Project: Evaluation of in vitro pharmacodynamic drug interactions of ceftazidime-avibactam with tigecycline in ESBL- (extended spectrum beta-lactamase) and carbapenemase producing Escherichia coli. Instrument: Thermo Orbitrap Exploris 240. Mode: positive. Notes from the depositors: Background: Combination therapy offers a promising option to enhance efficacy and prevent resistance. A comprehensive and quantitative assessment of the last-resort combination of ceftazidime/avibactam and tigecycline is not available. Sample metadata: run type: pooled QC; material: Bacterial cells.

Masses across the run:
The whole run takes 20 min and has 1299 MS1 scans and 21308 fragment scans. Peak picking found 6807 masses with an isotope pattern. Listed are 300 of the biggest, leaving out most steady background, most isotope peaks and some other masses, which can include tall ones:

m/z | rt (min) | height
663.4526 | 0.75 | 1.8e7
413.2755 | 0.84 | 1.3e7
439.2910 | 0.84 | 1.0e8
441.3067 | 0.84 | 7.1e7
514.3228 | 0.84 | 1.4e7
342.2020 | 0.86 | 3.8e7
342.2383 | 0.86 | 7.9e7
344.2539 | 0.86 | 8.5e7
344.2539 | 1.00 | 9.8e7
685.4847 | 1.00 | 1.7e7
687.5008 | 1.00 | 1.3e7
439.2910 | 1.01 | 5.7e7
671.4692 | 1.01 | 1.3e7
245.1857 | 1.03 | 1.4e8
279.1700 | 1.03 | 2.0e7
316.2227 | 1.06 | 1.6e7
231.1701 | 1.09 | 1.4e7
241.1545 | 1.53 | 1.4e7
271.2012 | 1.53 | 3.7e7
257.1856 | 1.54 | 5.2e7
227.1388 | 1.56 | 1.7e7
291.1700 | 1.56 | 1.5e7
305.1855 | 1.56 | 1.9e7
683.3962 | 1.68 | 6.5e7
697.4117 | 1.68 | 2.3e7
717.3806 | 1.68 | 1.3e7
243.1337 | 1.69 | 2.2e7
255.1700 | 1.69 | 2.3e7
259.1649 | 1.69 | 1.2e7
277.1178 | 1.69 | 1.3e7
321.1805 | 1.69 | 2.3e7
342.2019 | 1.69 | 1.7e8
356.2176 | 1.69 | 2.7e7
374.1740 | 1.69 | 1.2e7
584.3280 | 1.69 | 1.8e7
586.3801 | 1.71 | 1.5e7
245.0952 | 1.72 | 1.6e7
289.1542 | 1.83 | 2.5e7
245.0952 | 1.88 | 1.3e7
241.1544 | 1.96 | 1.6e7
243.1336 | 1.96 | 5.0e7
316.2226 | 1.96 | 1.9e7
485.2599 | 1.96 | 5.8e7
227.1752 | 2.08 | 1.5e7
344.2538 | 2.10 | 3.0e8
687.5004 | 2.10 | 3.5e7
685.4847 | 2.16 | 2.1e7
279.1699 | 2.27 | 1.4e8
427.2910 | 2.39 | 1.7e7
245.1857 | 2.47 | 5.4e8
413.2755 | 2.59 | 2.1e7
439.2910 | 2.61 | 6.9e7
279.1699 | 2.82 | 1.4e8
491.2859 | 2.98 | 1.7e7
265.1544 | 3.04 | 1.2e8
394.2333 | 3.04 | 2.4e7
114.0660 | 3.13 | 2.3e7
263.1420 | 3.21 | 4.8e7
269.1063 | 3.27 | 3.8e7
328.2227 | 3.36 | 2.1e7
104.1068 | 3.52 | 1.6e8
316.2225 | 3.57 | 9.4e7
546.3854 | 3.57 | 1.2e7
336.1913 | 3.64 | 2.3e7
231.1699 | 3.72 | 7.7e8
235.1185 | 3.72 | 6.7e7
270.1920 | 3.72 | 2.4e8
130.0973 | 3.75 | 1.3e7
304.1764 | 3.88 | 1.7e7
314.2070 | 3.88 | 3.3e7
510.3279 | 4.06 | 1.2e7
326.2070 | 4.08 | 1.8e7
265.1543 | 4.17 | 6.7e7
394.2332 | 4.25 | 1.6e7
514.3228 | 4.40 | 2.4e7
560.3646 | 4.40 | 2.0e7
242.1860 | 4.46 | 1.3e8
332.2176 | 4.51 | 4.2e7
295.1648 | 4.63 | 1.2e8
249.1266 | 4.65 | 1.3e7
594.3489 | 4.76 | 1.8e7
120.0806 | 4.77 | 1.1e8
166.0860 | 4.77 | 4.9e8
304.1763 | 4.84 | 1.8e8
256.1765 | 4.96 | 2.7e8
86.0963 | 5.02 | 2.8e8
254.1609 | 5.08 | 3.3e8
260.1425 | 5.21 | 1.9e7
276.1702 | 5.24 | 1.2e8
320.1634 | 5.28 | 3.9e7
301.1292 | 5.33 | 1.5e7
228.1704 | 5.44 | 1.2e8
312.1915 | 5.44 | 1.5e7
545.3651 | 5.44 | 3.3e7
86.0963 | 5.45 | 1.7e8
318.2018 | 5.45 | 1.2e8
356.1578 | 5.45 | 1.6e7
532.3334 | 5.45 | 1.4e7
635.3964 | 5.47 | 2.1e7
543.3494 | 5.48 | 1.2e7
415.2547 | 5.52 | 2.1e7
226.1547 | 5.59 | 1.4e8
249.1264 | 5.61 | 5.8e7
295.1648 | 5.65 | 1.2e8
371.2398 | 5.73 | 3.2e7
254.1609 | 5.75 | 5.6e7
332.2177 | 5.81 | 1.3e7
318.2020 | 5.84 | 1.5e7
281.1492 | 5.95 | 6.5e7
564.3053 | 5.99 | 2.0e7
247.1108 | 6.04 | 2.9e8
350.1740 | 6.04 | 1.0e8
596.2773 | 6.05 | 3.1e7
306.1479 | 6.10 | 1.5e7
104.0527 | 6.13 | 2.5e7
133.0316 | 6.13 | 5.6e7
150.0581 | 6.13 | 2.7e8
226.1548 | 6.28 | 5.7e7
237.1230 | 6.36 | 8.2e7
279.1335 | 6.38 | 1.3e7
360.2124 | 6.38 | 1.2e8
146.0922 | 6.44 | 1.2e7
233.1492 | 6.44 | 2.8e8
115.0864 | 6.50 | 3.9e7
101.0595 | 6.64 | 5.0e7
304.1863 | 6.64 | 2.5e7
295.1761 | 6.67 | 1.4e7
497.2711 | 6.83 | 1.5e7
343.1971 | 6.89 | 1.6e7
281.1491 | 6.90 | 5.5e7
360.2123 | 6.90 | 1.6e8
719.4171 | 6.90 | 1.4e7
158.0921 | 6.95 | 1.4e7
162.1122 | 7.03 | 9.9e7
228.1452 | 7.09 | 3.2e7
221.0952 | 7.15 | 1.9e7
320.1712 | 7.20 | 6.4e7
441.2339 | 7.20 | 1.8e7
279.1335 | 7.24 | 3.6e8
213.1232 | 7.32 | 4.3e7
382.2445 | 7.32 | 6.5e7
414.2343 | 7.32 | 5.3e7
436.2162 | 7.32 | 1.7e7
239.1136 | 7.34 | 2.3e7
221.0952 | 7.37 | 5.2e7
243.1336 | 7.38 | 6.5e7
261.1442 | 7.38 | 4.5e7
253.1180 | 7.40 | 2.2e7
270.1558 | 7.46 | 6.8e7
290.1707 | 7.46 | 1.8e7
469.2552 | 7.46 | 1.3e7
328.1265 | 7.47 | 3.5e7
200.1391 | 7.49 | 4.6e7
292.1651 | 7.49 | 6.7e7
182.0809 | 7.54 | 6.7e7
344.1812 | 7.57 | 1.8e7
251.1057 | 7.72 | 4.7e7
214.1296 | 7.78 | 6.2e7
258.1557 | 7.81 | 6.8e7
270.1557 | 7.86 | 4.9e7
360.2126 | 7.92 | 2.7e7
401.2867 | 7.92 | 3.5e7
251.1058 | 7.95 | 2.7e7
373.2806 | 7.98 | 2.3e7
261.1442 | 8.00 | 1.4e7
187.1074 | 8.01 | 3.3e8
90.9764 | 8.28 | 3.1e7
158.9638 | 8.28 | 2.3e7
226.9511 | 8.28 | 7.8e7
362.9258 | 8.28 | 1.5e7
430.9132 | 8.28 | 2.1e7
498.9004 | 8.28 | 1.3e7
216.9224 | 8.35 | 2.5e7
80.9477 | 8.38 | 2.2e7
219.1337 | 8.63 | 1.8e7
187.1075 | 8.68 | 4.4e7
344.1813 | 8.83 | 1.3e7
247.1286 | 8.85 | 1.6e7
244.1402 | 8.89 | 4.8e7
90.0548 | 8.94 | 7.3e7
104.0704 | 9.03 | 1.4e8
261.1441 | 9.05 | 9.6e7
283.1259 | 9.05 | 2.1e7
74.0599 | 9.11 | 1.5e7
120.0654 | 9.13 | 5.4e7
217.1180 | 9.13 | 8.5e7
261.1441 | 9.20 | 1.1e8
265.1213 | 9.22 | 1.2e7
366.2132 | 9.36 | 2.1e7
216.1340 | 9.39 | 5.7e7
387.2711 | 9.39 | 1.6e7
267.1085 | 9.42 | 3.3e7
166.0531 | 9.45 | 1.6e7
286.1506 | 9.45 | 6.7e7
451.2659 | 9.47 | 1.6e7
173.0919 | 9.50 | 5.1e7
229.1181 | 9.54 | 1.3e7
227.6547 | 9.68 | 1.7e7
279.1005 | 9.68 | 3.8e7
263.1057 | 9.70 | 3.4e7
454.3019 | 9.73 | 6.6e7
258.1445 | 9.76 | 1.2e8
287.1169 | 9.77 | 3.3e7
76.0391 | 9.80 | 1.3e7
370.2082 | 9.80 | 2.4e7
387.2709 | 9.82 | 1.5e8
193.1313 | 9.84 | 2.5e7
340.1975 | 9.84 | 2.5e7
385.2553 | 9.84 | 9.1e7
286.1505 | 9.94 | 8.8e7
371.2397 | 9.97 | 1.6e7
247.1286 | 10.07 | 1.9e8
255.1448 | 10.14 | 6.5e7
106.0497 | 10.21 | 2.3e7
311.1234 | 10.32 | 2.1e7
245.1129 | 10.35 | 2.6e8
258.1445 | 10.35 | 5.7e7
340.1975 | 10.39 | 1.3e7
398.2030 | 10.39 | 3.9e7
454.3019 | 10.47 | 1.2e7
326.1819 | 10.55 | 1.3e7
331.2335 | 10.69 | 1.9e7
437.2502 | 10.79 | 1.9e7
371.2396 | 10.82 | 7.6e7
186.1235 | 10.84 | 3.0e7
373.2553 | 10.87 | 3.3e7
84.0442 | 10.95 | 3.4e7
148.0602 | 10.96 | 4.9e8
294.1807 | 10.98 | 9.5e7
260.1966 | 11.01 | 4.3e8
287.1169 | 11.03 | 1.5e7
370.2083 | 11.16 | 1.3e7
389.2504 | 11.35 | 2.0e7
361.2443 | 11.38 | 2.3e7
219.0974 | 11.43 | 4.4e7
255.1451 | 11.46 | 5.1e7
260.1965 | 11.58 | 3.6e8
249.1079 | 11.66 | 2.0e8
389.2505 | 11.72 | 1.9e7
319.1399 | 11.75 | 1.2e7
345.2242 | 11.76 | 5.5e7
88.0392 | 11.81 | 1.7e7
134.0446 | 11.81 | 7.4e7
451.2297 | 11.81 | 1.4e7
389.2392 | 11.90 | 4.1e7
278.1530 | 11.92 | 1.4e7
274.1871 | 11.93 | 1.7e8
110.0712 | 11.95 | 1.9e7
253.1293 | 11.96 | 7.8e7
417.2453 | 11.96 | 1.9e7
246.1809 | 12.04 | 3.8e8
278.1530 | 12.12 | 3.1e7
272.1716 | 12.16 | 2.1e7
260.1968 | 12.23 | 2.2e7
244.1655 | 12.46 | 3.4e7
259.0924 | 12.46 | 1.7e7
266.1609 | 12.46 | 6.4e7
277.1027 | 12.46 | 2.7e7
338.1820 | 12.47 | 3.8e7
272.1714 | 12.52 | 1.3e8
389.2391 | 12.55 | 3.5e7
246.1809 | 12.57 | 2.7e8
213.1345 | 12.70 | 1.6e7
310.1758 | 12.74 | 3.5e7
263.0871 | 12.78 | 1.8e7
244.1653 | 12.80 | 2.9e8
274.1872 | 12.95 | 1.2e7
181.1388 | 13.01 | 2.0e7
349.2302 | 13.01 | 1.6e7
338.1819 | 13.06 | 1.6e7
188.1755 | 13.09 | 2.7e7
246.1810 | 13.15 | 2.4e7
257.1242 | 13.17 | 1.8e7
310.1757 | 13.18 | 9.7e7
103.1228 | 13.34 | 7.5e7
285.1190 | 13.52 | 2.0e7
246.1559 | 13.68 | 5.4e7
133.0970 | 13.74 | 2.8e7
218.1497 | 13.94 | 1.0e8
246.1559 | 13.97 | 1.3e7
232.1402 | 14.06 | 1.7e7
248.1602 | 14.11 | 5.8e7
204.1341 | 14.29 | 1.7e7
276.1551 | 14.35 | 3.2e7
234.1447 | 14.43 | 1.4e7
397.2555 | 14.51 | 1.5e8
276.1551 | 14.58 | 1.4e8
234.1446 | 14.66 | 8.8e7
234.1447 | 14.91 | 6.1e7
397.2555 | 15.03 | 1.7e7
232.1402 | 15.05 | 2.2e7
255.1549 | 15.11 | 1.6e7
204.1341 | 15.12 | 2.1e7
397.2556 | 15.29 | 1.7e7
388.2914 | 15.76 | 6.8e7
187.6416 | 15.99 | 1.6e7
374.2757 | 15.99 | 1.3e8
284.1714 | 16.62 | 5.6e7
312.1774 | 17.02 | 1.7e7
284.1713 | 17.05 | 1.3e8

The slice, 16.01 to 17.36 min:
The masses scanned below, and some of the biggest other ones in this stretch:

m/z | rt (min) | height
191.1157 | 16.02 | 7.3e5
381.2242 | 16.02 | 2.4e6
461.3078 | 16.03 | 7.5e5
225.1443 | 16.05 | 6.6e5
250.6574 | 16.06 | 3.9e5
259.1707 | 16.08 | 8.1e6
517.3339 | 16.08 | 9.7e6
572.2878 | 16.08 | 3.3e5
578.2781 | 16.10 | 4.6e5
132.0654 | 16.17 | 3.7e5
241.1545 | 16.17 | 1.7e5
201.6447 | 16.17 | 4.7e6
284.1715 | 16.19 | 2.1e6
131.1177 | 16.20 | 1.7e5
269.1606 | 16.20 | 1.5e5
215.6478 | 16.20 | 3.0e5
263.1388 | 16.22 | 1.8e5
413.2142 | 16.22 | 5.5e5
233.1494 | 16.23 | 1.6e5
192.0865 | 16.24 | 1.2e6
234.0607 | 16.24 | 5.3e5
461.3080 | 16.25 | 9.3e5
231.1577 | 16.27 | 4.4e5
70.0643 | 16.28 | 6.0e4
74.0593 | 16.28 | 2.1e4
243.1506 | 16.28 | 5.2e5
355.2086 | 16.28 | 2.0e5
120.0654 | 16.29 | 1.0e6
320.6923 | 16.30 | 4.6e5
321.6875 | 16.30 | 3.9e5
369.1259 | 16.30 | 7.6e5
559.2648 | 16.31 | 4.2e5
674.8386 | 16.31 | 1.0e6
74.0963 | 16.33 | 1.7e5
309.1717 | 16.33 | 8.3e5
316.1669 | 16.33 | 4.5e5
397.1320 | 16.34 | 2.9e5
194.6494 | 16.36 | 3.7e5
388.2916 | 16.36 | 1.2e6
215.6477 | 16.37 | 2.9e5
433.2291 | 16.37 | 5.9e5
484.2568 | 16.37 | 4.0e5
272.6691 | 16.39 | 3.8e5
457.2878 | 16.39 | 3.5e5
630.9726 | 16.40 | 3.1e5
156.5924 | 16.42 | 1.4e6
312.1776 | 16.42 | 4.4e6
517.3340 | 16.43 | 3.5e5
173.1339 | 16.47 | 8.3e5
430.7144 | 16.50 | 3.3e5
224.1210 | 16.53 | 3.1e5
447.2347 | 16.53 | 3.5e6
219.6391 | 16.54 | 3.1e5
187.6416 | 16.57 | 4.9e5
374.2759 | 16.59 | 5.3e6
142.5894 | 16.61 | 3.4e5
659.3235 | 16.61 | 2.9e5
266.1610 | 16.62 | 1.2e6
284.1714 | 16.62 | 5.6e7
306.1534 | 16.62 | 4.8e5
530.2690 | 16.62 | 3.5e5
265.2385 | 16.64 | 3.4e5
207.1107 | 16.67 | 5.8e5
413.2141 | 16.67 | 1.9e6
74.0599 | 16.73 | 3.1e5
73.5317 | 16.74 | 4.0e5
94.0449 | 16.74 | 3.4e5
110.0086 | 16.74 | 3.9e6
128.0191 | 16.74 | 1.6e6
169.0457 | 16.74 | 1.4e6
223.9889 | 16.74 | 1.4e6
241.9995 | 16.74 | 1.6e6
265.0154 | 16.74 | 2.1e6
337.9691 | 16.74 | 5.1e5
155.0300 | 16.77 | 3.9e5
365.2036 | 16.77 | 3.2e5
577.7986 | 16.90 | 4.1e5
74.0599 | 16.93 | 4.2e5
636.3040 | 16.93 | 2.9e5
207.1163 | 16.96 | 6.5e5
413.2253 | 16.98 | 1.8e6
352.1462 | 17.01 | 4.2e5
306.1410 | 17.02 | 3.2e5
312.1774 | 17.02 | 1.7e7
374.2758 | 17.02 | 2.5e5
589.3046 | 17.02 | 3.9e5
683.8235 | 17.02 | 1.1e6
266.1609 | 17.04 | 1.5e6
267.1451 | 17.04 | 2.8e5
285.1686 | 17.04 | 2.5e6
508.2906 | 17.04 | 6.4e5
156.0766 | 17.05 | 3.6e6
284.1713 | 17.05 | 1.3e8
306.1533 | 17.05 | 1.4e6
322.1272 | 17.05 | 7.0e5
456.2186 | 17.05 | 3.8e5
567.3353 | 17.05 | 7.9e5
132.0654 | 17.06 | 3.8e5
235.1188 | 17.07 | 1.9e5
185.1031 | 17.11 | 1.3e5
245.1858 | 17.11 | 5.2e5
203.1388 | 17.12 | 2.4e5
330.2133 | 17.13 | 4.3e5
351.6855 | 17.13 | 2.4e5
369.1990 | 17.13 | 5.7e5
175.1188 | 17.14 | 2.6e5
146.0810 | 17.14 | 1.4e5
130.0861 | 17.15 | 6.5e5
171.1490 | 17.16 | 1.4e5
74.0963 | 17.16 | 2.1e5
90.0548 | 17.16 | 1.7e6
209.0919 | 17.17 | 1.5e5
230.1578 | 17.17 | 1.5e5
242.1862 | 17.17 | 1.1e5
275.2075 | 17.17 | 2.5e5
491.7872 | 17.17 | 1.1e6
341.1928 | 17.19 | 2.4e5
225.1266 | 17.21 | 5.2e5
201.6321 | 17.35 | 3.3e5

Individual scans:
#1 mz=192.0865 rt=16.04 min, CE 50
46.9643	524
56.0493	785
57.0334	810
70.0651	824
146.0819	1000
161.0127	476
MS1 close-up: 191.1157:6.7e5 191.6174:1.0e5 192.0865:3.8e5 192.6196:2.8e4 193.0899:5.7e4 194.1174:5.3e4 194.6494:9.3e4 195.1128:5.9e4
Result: C7H14NO5+; most likely C7H13NO5 as [M+H]+. No structure assigned. Class: Carboxylic acids and derivatives.
Peak assignments: 56.0493: C3H6N+; 57.0334: C3H5O+; 70.0651: C4H8N+; 146.0819: C6H12NO3+

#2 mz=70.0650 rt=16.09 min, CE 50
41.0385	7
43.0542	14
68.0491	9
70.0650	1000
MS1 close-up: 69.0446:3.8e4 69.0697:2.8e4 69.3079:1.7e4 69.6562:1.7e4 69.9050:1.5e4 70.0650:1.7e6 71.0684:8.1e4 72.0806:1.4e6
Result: The ion is C4H8N+. May be an in-source fragment.
Peak assignments: 41.0385: C3H5+; 43.0542: C3H7+; 70.0650: C4H8N+ (precursor)

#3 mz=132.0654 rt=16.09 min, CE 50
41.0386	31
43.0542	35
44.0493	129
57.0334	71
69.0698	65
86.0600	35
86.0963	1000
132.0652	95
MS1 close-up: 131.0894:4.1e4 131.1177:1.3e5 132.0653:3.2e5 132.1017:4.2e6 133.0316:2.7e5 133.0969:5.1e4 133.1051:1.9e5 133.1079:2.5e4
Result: The ion is C5H10NO3+. Much of the strong signal is not assigned to this ion. The spectrum may be mixed.

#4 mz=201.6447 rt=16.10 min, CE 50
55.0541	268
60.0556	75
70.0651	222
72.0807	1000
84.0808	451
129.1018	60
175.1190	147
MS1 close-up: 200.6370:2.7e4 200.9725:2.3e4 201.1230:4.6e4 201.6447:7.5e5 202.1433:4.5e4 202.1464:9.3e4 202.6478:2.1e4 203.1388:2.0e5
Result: Unknown.

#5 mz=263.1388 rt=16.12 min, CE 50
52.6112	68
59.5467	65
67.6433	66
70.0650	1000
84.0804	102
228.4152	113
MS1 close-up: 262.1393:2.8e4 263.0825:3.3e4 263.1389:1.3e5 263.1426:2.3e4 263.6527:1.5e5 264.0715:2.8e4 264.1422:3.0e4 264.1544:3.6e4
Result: C14H19N2O3+; most likely C14H18N2O3 as [M+H]+. No structure assigned.
Peak assignments: 70.0650: C4H8N+; 84.0804: C5H10N+

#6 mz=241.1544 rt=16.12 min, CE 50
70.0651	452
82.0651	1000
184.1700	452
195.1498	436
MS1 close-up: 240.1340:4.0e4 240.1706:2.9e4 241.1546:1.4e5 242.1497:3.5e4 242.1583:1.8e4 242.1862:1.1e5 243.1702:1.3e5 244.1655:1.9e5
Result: C12H21N2O3+; most likely C12H20N2O3 as [M+H]+. No structure assigned.
Peak assignments: 70.0651: C4H8N+; 82.0651: C5H8N+; 195.1498: C11H19N2O+

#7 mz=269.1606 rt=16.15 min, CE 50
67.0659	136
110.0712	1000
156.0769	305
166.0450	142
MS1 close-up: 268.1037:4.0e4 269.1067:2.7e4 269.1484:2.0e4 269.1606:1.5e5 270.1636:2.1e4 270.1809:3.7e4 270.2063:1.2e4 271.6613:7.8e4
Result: Ion formula probably C12H21N4O3+. Class: Carboxylic acids and derivatives.
Peak assignments: 110.0712: C5H8N3+; 156.0769: C6H10N3O2+

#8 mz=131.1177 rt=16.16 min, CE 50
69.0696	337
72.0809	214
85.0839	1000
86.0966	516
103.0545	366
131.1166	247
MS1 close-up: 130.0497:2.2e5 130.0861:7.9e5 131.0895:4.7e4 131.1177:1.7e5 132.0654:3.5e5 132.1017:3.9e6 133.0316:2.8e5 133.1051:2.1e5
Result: The ion is C6H15N2O+.

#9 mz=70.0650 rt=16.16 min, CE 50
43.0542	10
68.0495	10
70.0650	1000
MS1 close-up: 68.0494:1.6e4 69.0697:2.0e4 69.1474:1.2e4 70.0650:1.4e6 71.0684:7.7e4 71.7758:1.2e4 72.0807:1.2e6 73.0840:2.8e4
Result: The ion is C4H8N+.

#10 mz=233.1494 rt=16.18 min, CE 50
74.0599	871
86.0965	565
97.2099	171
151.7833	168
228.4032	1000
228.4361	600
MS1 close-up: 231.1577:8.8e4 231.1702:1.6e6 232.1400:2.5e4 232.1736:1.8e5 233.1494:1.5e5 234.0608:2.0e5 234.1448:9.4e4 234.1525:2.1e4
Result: C10H21N2O4+; most likely C10H20N2O4 as [M+H]+. No structure assigned. Much of the strong signal is not assigned to this ion.

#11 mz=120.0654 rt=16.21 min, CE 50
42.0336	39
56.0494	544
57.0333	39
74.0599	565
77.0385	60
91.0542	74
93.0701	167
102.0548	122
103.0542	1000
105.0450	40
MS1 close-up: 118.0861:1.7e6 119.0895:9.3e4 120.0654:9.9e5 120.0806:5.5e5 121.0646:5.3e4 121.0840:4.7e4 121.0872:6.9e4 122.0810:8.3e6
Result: The ion is C4H10NO3+. Class: Carboxylic acids and derivatives.
Peak assignments: 56.0494: C3H6N+; 74.0599: C3H8NO+; 102.0548: C4H8NO2+

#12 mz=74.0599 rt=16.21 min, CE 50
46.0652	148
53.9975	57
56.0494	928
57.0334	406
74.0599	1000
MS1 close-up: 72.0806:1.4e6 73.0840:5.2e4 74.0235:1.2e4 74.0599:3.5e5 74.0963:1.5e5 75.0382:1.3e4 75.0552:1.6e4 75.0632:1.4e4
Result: C3H8NO+; most likely C3H7NO as [M+H]+. No structure assigned.
Candidates for C3H7NO [M+H]+, with the chance of each: Aminoacetone, CC(=O)CN: 39%; Propanamide, CCC(N)=O: 9%; 2-aminoprop-2-en-1-ol, C=C(N)CO: 3%; none of these: 49%
Peak assignments: 46.0652: C2H8N+; 56.0494: C3H6N+; 57.0334: C3H5O+; 74.0599: C3H8NO+ (precursor)

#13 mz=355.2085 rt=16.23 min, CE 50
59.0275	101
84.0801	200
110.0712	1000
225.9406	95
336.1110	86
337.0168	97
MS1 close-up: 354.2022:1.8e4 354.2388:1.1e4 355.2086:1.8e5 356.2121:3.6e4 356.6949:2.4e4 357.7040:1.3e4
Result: Ion formula probably C15H27N6O4+.
Candidates for C15H26N6O4 [M+H]+, with the chance of each: histidylalanyllysine, CC(NC(=O)C(N)Cc1cnc[nH]1)C(=O)NC(CCCCN)C(=O)O: 8%; CC(N)C(=O)NC(Cc1cnc[nH]1)C(=O)NC(CCCCN)C(=O)O: 7%; CC(NC(=O)C(CCCCN)NC(=O)C(N)Cc1cnc[nH]1)C(=O)O: 5%; COC(=O)CNC(=O)C(CCCCN)NC(=O)C(N)Cc1cnc[nH]1 (in silico): 5%; CC(NC(=O)C(Cc1cnc[nH]1)NC(=O)C(N)CCCCN)C(=O)O: 3%; none of these: 72%
Peak assignments: 84.0801: C5H10N+; 110.0712: C5H8N3+

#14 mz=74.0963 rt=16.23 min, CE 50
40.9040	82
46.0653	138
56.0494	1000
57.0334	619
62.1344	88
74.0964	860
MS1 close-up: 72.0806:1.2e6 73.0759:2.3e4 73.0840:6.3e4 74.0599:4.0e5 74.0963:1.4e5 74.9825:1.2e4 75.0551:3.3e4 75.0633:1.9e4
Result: Ion formula probably C4H12N+. The spectrum may be mixed.

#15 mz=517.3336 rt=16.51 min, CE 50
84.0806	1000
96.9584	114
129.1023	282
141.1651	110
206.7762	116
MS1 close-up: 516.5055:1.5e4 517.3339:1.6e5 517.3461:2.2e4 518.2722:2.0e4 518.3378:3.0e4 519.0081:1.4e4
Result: The ion is C23H45N6O7+. Class: Polypeptides. This scan alone may not settle the call.
Peak assignments: 84.0806: C5H10N+; 129.1023: C6H13N2O+

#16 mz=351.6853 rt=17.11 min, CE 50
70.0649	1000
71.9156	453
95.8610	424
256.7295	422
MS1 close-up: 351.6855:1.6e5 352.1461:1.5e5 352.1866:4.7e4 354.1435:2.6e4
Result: Likely inorganic or metal-containing ion.

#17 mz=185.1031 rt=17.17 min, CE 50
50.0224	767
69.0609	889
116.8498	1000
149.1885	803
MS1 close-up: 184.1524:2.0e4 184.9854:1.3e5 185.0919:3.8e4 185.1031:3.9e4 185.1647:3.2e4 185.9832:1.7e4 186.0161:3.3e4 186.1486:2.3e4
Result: Ion formula probably C7H13N4O2+. This scan alone may not settle the call. Much of the strong signal is not assigned to this ion. The spectrum may be mixed.

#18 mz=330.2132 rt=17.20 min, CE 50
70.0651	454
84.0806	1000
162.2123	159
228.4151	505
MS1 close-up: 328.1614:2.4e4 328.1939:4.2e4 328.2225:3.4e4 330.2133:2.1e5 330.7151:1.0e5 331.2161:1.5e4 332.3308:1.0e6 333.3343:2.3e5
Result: C14H28N5O4+; most likely C14H27N5O4 as [M+H]+. No structure assigned. This scan alone may not settle the call.
Peak assignments: 70.0651: C4H8N+; 84.0806: C5H10N+

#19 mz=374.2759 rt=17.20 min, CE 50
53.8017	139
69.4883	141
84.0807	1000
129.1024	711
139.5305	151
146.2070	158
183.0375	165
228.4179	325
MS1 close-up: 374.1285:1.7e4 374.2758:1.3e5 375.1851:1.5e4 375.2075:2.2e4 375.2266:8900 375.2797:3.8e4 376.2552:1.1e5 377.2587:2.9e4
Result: C17H36N5O4+; most likely C17H35N5O4 as [M+H]+. No structure assigned. This scan alone may not settle the call.
Candidates for C17H35N5O4 [M+H]+, with the chance of each: Lys-Lys-Val, CC(C)C(NC(=O)C(CCCCN)NC(=O)C(N)CCCCN)C(=O)O: 17%; lysylvalyllysine, CC(C)C(NC(=O)C(N)CCCCN)C(=O)NC(CCCCN)C(=O)O: 7%; none of these: 76%
Peak assignments: 84.0807: C5H10N+; 129.1024: C6H13N2O+

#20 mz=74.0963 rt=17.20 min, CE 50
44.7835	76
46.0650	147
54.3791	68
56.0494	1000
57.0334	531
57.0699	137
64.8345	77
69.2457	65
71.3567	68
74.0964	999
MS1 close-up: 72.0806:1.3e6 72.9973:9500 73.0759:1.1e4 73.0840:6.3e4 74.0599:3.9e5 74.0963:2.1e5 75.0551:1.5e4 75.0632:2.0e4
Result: C4H12N+; most likely C4H11N as [M+H]+. No structure assigned. The spectrum may be mixed.

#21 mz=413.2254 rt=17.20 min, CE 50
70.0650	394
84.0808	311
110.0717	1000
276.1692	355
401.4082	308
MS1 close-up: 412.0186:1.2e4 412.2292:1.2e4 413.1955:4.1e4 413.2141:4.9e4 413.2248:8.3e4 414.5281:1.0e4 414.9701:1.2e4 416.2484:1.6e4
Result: C16H29N8O5+; most likely C16H28N8O5 as [M+H]+. No structure assigned. Class: Polypeptides. The spectrum may be mixed.
Peak assignments: 70.0650: C4H8N+; 84.0808: C5H10N+; 110.0717: C5H8N3+; 276.1692: C13H20N6O+•

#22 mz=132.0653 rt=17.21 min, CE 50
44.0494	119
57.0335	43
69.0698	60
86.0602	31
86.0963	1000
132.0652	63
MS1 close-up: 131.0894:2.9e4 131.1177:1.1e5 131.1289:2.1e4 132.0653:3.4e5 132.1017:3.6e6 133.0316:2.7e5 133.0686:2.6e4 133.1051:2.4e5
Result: The ion is C5H10NO3+. Much of the strong signal is not assigned to this ion. The spectrum may be mixed.

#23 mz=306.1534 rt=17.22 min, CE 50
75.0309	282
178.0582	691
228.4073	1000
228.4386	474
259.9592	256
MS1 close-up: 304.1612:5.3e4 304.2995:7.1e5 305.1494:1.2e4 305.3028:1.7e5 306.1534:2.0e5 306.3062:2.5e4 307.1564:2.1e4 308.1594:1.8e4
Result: The ion is C12H21N5NaO3+. This ion alone may not settle the call. Much of the strong signal is not assigned to this ion.

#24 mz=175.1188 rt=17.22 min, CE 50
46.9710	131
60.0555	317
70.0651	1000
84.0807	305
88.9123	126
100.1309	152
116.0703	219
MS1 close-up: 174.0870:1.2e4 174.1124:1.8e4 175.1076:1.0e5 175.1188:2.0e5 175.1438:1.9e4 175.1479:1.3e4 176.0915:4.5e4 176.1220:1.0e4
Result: [M+H]+ of C6H14N4O2; best candidate, uncertain: Arginine, NC(N)=NCCCC(N)C(=O)O. This scan alone may not settle the call.
Candidates for C6H14N4O2 [M+H]+, with the chance of each: Arginine, NC(N)=NCCCC(N)C(=O)O: 70%; none of these: 30%
Peak assignments: 70.0651: C4H8N+; 84.0807: C5H10N+; 116.0703: C5H10NO2+

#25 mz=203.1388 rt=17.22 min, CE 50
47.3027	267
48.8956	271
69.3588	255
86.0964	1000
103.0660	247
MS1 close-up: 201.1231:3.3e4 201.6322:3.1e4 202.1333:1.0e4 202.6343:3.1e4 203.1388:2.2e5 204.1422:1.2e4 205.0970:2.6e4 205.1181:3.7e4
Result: The ion is C9H19N2O3+. This scan alone may not settle the call. Much of the strong signal is not assigned to this ion.

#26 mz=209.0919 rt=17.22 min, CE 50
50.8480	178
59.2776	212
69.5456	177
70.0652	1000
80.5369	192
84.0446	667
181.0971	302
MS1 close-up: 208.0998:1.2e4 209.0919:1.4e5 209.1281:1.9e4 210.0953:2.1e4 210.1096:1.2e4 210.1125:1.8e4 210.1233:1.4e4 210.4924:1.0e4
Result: The ion is C10H13N2O3+. Class: Carboxylic acids and derivatives.
Candidates, with the chance of each: 1,7-diazatricyclo[7.3.0.03,7]dodecane-2,6,8-trione, O=C1C2CCC(=O)N2C(=O)C2CCCN12 as [M+H]+: 21%; Cyclo(Pro-Glu), O=C(O)CCC1NC(=O)C2CCCN2C1=O as [M+H-H2O]+: 10%; PyroGlu-Pro, O=C1CCC(C(=O)N2CCCC2C(=O)O)N1 as [M+H-H2O]+: 6%; none of these: 63%
Peak assignments: 70.0652: C4H8N+; 84.0446: C4H6NO+; 181.0971: C9H13N2O2+

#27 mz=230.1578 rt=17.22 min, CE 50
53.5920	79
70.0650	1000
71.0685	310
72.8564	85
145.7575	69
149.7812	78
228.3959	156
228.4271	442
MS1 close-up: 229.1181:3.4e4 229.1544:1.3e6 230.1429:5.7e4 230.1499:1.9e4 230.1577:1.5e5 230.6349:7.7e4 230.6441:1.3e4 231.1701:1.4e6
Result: The ion is C11H21N2O3+. Class: Carboxylic acids and derivatives. What was isolated is the M+1 isotope of that ion. The spectrum may be mixed.

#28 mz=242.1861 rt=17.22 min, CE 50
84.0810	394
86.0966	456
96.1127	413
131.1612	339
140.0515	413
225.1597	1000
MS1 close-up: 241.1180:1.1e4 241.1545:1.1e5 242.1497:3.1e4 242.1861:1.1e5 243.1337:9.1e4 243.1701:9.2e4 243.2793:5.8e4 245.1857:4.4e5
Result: Ion formula probably C12H24N3O2+.
Peak assignments: 84.0810: C5H10N+; 86.0966: C5H12N+; 225.1597: C12H21N2O2+

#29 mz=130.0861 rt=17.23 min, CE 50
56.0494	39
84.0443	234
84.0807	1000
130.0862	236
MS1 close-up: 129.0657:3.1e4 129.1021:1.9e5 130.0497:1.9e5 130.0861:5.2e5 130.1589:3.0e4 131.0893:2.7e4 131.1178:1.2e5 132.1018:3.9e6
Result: [M+H]+ of C6H11NO2; best candidate, uncertain: Pipecolic acid, O=C(O)C1CCCCN1. Class: Carboxylic acids and derivatives.
Candidates for C6H11NO2 [M+H]+, with the chance of each: Pipecolic acid, O=C(O)C1CCCCN1: 70%; none of these: 30%
Peak assignments: 84.0443: C4H6NO+; 84.0807: C5H10N+; 130.0862: C6H12NO2+ (precursor)

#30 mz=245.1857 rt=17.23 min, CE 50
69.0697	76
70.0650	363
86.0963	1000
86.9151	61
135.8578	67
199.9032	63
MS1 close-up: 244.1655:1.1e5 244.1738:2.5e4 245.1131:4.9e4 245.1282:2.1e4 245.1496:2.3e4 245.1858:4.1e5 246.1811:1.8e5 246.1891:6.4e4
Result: [M+H]+ of C12H24N2O3; a weak lead is H-Leu-Ile-OH, CCC(C)C(NC(=O)C(N)CC(C)C)C(=O)O or something close to it. Class: Carboxylic acids and derivatives.
Peak assignments: 69.0697: C5H9+; 70.0650: C4H8N+; 86.0963: C5H12N+

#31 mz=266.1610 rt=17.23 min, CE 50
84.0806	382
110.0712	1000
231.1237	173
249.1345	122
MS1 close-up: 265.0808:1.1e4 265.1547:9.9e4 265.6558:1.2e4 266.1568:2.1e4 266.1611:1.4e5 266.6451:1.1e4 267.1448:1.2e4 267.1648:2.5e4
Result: Ion formula probably C12H20N5O2+. This scan alone may not settle the call.
Candidates for C12H21N5O3 [M+H-H2O]+, with the chance of each: Histidinyl-Lysine, NCCCCC(NC(=O)C(N)Cc1c[nH]cn1)C(=O)O: 20%; none of these: 80%
Peak assignments: 84.0806: C5H10N+; 110.0712: C5H8N3+; 231.1237: C12H15N4O+; 249.1345: C12H17N4O2+

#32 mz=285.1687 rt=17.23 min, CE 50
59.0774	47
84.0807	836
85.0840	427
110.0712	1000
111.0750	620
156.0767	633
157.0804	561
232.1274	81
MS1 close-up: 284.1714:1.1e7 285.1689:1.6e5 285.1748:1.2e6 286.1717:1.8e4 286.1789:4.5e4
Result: Small ions: 156.0767 C6H10N3O2+, 110.0712 C5H8N3+, 84.0807 C5H10N+. Possible markers: 110.0712 (histidine immonium), 84.0807 (lysine or pipecolate immonium). The spectrum may be mixed.

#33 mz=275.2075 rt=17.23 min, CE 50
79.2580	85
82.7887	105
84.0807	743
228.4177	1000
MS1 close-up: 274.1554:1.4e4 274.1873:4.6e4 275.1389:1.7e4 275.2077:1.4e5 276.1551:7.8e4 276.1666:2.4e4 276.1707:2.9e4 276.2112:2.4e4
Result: The ion is C12H27N4O3+. This scan alone may not settle the call. Much of the strong signal is not assigned to this ion.

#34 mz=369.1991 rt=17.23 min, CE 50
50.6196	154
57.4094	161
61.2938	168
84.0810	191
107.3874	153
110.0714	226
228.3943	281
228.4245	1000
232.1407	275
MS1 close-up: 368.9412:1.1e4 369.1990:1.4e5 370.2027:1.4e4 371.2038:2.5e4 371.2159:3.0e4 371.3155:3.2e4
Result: The ion is C14H25N8O4+. This scan alone may not settle the call. Much of the strong signal is not assigned to this ion.

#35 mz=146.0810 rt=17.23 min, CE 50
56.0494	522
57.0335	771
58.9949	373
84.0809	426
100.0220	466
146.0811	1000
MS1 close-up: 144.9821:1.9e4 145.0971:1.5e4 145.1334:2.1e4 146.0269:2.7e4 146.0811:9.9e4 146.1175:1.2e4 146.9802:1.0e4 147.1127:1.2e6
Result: C6H12NO3+; most likely C6H11NO3 as [M+H]+. No structure assigned.
Peak assignments: 56.0494: C3H6N+; 57.0335: C3H5O+; 84.0809: C5H10N+; 146.0811: C6H12NO3+ (precursor)

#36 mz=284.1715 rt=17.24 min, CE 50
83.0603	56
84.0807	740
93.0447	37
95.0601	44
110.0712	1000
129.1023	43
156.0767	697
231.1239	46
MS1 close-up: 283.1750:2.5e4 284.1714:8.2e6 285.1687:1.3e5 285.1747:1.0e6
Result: Appears at about the same time as scan 23, and together they fit one molecule, C12H21N5O3, as [M+Na]+ there and [M+H]+ here. [M+H]+ of C12H21N5O3; probably lysylhistidine, NCCCCC(N)C(=O)NC(Cc1cnc[nH]1)C(=O)O or a near isomer. Class: Carboxylic acids and derivatives.
Peak assignments: 83.0603: C4H7N2+; 84.0807: C5H10N+; 95.0601: C5H7N2+; 110.0712: C5H8N3+; 129.1023: C6H13N2O+; 156.0767: C6H10N3O2+; 231.1239: C12H15N4O+

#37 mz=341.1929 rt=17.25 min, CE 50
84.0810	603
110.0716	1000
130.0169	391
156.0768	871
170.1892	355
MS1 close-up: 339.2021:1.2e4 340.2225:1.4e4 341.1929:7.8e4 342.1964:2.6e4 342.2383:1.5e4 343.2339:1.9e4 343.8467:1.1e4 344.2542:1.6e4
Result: Ion formula probably C14H25N6O4+.
Peak assignments: 84.0810: C5H10N+; 110.0716: C5H8N3+; 156.0768: C6H10N3O2+

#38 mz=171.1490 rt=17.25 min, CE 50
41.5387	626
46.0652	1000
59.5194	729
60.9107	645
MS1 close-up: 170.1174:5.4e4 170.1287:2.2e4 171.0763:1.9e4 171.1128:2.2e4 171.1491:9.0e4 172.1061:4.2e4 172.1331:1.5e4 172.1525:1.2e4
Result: The ion is C9H19N2O+. This scan alone may not settle the call. Much of the strong signal is not assigned to this ion.

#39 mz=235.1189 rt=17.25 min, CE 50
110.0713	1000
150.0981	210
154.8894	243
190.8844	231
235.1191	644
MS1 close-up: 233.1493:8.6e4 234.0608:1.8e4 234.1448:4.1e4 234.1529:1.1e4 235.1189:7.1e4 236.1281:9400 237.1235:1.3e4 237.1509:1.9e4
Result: Ion formula probably C11H15N4O2+.
Candidates for C11H14N4O2 [M+H]+, with the chance of each: Cyclo(his-pro), O=C1C(Cc2cnc[nH]2)N=C(O)C2CCCN12: 43%; none of these: 57%
Peak assignments: 110.0713: C5H8N3+; 235.1191: C11H15N4O2+ (precursor)

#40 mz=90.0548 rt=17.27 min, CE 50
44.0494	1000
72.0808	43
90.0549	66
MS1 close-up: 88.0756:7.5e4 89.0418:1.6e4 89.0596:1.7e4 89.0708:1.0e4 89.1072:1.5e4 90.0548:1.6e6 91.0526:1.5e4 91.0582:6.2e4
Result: [M+H]+ of C3H7NO2; best candidate, uncertain: Alanine, CC(N)C(=O)O. Class: Carboxylic acids and derivatives.
Candidates for C3H7NO2 [M+H]+, with the chance of each: Alanine, CC(N)C(=O)O: 51%; Sarcosine, CNCC(=O)O: 13%; none of these: 36%
Peak assignments: 44.0494: C2H6N+; 90.0549: C3H8NO2+ (precursor)

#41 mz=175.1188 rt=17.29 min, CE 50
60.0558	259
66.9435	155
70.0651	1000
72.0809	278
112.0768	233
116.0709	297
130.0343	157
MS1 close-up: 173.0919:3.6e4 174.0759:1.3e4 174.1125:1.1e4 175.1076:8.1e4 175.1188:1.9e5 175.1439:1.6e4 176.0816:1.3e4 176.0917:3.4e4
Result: [M+H]+ of C6H14N4O2; best candidate, uncertain: Arginine, NC(N)=NCCCC(N)C(=O)O. Class: Carboxylic acids and derivatives.
Candidates for C6H14N4O2 [M+H]+, with the chance of each: Arginine, NC(N)=NCCCC(N)C(=O)O: 66%; none of these: 34%
Peak assignments: 70.0651: C4H8N+; 72.0809: C4H10N+; 116.0709: C5H10NO2+

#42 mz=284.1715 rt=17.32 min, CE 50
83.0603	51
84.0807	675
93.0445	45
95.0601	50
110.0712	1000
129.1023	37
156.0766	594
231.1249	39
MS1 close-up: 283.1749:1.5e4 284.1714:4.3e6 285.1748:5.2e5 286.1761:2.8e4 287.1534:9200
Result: Elutes with scan 23, and together they fit one molecule, C12H21N5O3, as [M+Na]+ there and [M+H]+ here. [M+H]+ of C12H21N5O3; probably lysylhistidine, NCCCCC(N)C(=O)NC(Cc1cnc[nH]1)C(=O)O or a near isomer.
Peak assignments: 83.0603: C4H7N2+; 84.0807: C5H10N+; 93.0445: C5H5N2+; 95.0601: C5H7N2+; 110.0712: C5H8N3+; 156.0766: C6H10N3O2+

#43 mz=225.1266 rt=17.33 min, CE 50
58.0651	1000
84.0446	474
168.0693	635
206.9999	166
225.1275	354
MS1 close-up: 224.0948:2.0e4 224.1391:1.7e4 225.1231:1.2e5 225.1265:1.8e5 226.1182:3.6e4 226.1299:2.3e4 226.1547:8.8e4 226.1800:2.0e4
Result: C8H21N2O3S+; most likely C8H20N2O3S as [M+H]+. No structure assigned.
Peak assignments: 58.0651: C3H8N+; 84.0446: C4H6NO+; 168.0693: C5H14NO3S+; 225.1275: C8H21N2O3S+ (precursor)

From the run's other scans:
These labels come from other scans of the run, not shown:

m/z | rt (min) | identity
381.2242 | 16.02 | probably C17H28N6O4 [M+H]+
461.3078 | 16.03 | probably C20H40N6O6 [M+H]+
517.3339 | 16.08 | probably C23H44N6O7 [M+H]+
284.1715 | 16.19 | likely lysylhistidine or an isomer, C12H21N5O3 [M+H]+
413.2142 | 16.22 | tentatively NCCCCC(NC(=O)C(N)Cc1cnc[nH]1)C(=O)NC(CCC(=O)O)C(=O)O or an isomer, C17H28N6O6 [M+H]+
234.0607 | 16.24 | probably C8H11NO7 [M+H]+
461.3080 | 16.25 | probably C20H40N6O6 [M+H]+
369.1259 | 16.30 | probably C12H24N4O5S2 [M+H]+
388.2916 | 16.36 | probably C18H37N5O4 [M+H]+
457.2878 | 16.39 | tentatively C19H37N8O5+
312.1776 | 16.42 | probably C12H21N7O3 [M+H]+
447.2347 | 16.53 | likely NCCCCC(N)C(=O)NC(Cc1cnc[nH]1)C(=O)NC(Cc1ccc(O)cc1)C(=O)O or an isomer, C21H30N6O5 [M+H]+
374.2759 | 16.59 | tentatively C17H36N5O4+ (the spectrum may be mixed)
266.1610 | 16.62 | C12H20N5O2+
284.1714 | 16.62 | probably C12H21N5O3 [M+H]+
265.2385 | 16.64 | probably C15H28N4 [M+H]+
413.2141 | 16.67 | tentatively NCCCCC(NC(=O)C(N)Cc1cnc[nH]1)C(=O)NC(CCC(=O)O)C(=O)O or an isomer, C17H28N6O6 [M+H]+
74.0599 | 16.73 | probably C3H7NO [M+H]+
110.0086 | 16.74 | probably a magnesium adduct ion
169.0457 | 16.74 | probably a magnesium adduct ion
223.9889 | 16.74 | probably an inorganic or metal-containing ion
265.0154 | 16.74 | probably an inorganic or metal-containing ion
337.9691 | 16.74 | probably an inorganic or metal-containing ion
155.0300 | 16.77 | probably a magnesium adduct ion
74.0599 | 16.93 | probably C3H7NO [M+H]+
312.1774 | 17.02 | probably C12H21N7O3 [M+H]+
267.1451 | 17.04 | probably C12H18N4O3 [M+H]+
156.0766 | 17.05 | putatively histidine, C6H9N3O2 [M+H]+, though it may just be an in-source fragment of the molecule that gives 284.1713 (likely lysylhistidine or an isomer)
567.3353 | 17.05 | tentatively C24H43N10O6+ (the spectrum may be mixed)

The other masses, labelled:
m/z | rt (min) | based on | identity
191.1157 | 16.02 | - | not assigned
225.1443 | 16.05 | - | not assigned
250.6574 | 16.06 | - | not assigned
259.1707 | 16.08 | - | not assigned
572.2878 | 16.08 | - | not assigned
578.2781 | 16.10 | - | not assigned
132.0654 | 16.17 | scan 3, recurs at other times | probably C5H10NO3+ (the spectrum may be mixed) (perhaps background, or a peak's tail)
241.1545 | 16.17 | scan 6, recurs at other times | probably C12H20N2O3 [M+H]+ (perhaps background, or a peak's tail)
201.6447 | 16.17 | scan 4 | not assigned
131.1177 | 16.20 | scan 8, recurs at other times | probably C6H15N2O+ (perhaps background, or a peak's tail)
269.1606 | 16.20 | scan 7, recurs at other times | tentatively C12H21N4O3+ (perhaps background, or a peak's tail)
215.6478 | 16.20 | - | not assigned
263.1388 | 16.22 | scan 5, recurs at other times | probably C14H18N2O3 [M+H]+ (perhaps background, or a peak's tail)
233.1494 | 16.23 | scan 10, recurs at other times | probably C10H20N2O4 [M+H]+ (the spectrum may be mixed) (perhaps background, or a peak's tail)
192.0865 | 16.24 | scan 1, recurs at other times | probably C7H13NO5 [M+H]+ (perhaps background, or a peak's tail)
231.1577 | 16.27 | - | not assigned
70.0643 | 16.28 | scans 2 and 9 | C4H8N+
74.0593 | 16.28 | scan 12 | probably C3H7NO [M+H]+
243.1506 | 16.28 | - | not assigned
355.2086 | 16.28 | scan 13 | tentatively C15H27N6O4+
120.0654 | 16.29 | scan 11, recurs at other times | C4H10NO3+ (perhaps background, or a peak's tail)
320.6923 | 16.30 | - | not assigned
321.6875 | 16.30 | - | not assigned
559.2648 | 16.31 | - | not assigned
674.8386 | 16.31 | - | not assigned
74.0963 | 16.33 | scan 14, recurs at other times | tentatively C4H12N+ (the spectrum may be mixed) (perhaps background, or a peak's tail)
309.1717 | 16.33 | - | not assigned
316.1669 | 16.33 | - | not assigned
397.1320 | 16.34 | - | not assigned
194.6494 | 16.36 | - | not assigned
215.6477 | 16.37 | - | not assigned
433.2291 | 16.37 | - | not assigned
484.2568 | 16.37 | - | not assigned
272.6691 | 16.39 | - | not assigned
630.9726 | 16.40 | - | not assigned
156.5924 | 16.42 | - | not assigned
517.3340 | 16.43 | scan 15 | probably C23H45N6O7+
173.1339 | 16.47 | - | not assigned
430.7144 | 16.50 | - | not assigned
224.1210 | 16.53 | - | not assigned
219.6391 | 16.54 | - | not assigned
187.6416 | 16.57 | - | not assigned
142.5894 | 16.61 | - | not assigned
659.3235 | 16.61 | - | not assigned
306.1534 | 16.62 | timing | probably [M+Na]+ of the molecule that gives 284.1714 (C12H21N5O3)
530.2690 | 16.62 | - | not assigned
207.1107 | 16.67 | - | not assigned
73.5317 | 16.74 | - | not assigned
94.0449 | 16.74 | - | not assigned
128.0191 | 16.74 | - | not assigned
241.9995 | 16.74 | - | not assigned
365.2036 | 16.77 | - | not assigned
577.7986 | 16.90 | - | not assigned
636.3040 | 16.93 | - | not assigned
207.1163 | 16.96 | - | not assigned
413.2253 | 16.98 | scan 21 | probably C16H28N8O5 [M+H]+ (the spectrum may be mixed)
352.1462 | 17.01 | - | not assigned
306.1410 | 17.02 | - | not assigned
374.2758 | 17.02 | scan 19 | probably C17H35N5O4 [M+H]+
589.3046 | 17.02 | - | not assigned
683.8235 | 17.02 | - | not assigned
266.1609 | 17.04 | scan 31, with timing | probably [M+H-H2O]+ of the molecule that gives 284.1713 (likely lysylhistidine or an isomer)
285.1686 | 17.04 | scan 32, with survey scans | probably an isotope peak of 284.1713
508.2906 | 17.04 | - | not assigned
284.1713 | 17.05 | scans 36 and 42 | likely lysylhistidine or an isomer, C12H21N5O3 [M+H]+
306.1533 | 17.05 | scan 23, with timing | probably [M+Na]+ of the molecule that gives 284.1713 (likely lysylhistidine or an isomer)
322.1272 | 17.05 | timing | probably [M+K]+ of the molecule that gives 284.1713 (likely lysylhistidine or an isomer)
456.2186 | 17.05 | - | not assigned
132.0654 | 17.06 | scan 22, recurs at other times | probably C5H10NO3+ (the spectrum may be mixed) (perhaps background, or a peak's tail)
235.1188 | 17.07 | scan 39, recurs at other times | tentatively C11H15N4O2+ (perhaps background, or a peak's tail)
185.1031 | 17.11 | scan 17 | tentatively C7H13N4O2+ (the spectrum may be mixed)
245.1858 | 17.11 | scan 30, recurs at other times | tentatively H-Leu-Ile-OH or an isomer, C12H24N2O3 [M+H]+ (perhaps background, or a peak's tail)
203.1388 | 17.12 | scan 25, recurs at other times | probably C9H19N2O3+ (the spectrum may be mixed) (perhaps background, or a peak's tail)
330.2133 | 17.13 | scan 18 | probably C14H27N5O4 [M+H]+
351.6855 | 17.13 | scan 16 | probably an inorganic or metal-containing ion
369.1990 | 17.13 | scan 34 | probably C14H25N8O4+ (the spectrum may be mixed)
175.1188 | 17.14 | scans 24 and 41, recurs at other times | tentatively Arginine, C6H14N4O2 [M+H]+ (perhaps background, or a peak's tail)
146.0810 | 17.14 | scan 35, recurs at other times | probably C6H11NO3 [M+H]+ (perhaps background, or a peak's tail)
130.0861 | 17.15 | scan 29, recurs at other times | tentatively Pipecolic acid, C6H11NO2 [M+H]+ (perhaps background, or a peak's tail)
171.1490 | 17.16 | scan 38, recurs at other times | probably C9H19N2O+ (the spectrum may be mixed) (perhaps background, or a peak's tail)
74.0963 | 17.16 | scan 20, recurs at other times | probably C4H11N [M+H]+ (the spectrum may be mixed) (perhaps background, or a peak's tail)
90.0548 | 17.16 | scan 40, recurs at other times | tentatively Alanine, C3H7NO2 [M+H]+ (perhaps background, or a peak's tail)
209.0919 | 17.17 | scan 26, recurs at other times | C10H13N2O3+ (perhaps background, or a peak's tail)
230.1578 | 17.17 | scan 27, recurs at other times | perhaps an isotope peak of C11H21N2O3+ (perhaps background, or a peak's tail)
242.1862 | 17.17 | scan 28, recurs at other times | tentatively C12H24N3O2+ (perhaps background, or a peak's tail)
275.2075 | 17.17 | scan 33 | probably C12H27N4O3+ (the spectrum may be mixed)
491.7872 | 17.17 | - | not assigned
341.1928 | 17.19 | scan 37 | tentatively C14H25N6O4+
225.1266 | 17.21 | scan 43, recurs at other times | probably C8H20N2O3S [M+H]+ (perhaps background, or a peak's tail)
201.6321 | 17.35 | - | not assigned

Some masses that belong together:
- At 16.62 min, 2 masses probably come from one molecule, C12H21N5O3: 284.1714 [M+H]+ and 306.1534 [M+Na]+.
- At 17.05 min, 4 masses probably come from one molecule, likely lysylhistidine or an isomer (C12H21N5O3): 284.1713 [M+H]+, 306.1533 [M+Na]+, 322.1272 [M+K]+ and 266.1609 [M+H-H2O]+.